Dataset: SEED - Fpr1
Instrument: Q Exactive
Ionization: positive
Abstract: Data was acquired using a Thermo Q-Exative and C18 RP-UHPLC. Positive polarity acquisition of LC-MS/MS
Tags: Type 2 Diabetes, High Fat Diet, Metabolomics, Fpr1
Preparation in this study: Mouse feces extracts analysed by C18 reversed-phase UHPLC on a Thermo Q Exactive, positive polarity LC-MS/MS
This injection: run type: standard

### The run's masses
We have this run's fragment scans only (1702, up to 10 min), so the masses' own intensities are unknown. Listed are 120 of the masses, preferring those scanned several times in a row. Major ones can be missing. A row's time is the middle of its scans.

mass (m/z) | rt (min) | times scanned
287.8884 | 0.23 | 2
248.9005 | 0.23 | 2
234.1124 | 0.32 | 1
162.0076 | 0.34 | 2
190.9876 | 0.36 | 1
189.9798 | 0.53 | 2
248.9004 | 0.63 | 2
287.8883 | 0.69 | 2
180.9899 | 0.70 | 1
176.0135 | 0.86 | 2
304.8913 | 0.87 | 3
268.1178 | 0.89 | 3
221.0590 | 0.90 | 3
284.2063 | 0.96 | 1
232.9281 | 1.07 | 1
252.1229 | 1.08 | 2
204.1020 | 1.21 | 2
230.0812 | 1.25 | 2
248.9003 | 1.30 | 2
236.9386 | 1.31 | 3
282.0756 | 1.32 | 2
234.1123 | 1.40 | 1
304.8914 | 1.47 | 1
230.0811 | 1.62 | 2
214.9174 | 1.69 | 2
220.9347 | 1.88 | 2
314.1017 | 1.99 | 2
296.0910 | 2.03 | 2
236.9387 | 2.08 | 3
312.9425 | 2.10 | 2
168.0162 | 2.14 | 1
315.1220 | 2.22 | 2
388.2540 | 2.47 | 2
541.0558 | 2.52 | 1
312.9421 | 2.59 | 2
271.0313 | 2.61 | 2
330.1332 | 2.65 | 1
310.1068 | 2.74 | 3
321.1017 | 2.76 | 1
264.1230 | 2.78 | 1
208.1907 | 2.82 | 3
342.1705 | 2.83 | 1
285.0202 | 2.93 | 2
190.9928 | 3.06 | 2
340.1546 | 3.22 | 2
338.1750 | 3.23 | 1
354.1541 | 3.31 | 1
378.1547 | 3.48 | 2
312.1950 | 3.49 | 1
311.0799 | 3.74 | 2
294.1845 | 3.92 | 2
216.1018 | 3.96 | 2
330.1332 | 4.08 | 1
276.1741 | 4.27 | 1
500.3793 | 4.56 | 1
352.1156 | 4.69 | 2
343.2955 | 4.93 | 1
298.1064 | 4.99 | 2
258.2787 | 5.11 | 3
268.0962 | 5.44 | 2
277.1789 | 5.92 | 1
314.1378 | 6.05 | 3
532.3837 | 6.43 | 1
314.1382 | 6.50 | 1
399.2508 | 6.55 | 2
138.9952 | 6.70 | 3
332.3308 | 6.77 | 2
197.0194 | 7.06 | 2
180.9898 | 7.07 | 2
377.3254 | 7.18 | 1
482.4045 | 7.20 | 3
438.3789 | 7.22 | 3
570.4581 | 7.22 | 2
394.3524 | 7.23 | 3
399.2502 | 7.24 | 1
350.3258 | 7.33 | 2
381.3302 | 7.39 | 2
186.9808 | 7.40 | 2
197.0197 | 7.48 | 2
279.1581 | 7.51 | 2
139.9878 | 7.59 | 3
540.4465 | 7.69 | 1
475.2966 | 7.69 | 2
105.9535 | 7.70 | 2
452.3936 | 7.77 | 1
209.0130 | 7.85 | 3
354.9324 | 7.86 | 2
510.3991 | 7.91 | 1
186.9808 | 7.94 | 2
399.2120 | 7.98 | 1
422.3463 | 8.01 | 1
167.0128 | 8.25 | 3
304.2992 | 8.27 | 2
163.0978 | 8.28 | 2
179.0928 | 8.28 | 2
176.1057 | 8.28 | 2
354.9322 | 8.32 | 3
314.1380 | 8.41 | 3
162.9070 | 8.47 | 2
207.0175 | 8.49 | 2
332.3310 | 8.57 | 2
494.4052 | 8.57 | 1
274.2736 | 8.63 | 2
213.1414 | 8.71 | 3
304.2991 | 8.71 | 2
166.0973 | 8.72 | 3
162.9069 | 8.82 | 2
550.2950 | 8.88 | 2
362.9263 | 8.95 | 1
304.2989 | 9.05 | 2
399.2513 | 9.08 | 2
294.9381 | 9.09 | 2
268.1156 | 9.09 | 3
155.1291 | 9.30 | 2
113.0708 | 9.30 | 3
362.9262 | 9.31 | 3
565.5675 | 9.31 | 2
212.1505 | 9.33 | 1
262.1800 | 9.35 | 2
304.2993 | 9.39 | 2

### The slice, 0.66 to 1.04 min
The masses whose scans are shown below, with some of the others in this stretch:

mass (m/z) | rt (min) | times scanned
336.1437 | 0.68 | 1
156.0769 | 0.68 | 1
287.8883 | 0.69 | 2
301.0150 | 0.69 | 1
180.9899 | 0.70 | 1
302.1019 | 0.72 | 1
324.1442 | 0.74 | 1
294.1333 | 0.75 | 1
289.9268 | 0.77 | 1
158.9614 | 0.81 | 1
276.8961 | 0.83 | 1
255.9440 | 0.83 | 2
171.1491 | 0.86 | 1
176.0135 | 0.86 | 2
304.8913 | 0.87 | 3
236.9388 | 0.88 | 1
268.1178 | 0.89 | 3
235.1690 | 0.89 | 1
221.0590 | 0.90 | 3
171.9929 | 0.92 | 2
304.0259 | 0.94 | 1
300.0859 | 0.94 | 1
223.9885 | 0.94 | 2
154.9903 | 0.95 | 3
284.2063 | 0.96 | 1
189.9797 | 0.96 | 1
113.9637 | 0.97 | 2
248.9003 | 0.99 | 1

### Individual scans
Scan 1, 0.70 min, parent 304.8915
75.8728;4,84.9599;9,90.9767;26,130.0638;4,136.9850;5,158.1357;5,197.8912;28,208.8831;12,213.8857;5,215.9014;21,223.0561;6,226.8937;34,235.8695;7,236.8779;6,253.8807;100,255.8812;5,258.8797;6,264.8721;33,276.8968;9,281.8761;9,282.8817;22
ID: Reads as inorganic or metal-containing ion. Confidence 0.80.

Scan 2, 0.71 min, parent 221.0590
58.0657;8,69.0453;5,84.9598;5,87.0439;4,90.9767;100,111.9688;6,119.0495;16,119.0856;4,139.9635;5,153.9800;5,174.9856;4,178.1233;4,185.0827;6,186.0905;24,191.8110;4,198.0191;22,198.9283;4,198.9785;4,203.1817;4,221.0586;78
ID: The ion is C10H10ClN4+. A better scan would help confirm this. Much of the strong signal is not assigned to this ion.

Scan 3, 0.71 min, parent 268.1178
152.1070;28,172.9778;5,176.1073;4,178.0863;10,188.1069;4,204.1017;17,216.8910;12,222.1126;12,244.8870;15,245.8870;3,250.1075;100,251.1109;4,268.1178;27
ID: Likely formula C13H17NO5 ([M+H]+, ion C13H18NO5+). Confidence 0.88.

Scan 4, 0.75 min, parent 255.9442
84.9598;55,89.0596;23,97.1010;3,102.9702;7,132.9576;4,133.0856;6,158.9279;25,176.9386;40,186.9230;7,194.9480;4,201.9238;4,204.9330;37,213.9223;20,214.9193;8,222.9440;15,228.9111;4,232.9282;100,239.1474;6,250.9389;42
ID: Reads as inorganic or metal-containing ion. Confidence 0.80.

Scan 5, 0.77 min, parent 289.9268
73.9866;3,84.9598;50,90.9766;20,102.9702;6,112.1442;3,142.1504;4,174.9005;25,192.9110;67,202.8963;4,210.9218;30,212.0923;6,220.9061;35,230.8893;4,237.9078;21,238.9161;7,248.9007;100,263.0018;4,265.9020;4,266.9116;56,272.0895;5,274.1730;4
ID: Reads as inorganic or metal-containing ion. Confidence 0.80.

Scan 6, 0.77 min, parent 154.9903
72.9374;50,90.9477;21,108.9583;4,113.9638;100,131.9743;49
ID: Reads as inorganic or metal-containing ion. Confidence 0.80.

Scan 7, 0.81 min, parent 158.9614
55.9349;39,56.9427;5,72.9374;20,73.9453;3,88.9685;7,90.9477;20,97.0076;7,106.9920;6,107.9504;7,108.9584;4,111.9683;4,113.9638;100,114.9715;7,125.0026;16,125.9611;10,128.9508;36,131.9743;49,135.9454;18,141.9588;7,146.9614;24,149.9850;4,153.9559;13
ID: Reads as salt cluster ion. Confidence 0.80.

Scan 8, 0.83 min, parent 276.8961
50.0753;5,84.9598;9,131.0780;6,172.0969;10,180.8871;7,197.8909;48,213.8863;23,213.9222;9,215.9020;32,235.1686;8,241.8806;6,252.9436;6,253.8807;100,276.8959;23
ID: Reads as inorganic or metal-containing ion. Confidence 0.80.

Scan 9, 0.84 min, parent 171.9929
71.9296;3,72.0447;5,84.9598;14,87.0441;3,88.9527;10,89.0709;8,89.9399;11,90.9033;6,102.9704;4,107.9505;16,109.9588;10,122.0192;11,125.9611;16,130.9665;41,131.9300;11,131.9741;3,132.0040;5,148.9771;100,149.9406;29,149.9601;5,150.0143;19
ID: Reads as inorganic or metal-containing ion. A better scan would help confirm this. Confidence 0.78.

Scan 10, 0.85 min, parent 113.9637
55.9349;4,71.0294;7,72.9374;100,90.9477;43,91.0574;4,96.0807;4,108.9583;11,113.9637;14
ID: Probably not a sample metabolite as such: iron adduct ion, FeC2H4NO+. Confidence 0.97.

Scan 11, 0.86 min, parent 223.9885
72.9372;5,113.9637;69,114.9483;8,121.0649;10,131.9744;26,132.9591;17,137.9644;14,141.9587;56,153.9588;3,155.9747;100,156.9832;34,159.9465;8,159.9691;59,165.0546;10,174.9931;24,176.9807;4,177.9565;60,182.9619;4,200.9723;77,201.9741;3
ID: Reads as inorganic or metal-containing ion. Confidence 0.80.

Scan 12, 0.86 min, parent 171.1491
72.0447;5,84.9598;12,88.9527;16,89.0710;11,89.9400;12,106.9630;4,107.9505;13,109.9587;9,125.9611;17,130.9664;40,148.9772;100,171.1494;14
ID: Tentative composition C9H19N2O+. Much of the strong signal is not assigned to this ion.

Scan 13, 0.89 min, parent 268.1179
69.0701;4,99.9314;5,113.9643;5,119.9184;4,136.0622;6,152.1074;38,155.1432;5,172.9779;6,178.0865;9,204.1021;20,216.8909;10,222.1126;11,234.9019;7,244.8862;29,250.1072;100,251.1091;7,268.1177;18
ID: Likely formula C13H17NO5 ([M+H]+, ion C13H18NO5+). Confidence 0.86.

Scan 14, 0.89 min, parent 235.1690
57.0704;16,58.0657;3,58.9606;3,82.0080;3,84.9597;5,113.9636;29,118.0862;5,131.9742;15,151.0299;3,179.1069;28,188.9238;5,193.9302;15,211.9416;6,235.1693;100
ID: [M+H]+ of C15H22O2, probably 3,5-Ditert-butyl-4-hydroxybenzaldehyde, CC(C)(C)c1cc(C=O)cc(C(C)(C)C)c1O.

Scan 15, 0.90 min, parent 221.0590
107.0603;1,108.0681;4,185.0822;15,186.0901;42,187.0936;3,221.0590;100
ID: Likely formula C10H9ClN4 ([M+H]+, ion C10H10ClN4+). Confidence 0.98.
Ranked candidates for C10H9ClN4 [M+H]+:
- 4-N-(6-chloropyridazin-3-yl)benzene-1,4-diamine, Nc1ccc(Nc2ccc(Cl)nn2)cc1 (0.16)
- 4-N-(5-chloropyrimidin-2-yl)benzene-1,4-diamine, Nc1ccc(Nc2ncc(Cl)cn2)cc1 (0.04)
- Nc1ccc(Nc2nccc(Cl)n2)cc1 (in silico) (0.03)
- something else (0.77)

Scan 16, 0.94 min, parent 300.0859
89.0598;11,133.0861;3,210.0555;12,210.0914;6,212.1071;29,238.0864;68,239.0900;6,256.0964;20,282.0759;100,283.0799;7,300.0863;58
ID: Likely formula C16H13NO5 ([M+H]+, ion C16H14NO5+). Confidence 0.91.

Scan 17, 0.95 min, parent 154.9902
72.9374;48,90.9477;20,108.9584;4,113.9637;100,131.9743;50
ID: Reads as inorganic or metal-containing ion. Confidence 0.80.

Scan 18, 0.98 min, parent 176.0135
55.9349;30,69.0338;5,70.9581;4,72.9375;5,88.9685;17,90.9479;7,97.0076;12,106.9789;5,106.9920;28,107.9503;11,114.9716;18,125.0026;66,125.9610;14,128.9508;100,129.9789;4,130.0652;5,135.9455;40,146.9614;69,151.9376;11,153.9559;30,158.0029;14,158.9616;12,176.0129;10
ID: Precursor loses H2O to 158.0029, C5H8 to 107.9503.

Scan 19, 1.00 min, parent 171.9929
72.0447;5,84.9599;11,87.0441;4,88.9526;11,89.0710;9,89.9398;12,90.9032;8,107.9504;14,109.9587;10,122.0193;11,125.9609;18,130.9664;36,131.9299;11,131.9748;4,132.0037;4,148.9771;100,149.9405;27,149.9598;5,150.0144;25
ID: Reads as inorganic or metal-containing ion. A better scan would help confirm this. Confidence 0.78.

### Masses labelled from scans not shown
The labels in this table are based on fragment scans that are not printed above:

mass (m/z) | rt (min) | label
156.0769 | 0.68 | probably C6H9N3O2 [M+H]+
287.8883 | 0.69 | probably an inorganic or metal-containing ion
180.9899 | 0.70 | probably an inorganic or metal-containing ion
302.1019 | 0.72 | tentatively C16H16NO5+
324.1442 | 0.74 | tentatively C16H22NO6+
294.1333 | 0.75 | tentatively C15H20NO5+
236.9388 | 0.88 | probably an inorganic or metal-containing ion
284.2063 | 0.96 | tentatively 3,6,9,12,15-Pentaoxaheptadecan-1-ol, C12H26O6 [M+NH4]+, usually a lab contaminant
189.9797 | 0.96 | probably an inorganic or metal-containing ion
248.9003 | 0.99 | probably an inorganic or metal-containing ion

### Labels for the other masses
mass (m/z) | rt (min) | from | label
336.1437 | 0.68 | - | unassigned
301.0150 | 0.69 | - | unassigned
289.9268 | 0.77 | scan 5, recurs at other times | probably an inorganic or metal-containing ion (perhaps background, or a peak's tail)
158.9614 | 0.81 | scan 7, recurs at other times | probably a salt cluster ion (perhaps background, or a peak's tail)
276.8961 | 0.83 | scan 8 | probably an inorganic or metal-containing ion
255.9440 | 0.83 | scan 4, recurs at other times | probably an inorganic or metal-containing ion (perhaps background, or a peak's tail)
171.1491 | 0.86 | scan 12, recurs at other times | tentatively C9H19N2O+ (the spectrum may be mixed) (perhaps background, or a peak's tail)
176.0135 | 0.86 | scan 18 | unassigned
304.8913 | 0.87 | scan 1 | probably an inorganic or metal-containing ion
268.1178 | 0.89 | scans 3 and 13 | probably C13H17NO5 [M+H]+
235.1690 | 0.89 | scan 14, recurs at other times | likely 3,5-Ditert-butyl-4-hydroxybenzaldehyde, C15H22O2 [M+H]+, usually a lab contaminant (perhaps background, or a peak's tail)
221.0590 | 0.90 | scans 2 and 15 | probably C10H9ClN4 [M+H]+
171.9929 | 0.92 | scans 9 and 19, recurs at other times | probably an inorganic or metal-containing ion (perhaps background, or a peak's tail)
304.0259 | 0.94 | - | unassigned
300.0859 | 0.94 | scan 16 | probably C16H13NO5 [M+H]+
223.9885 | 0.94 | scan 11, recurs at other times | probably an inorganic or metal-containing ion (perhaps background, or a peak's tail)
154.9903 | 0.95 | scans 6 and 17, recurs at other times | probably an inorganic or metal-containing ion (perhaps background, or a peak's tail)
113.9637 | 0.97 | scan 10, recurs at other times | probably an iron adduct ion (perhaps background, or a peak's tail)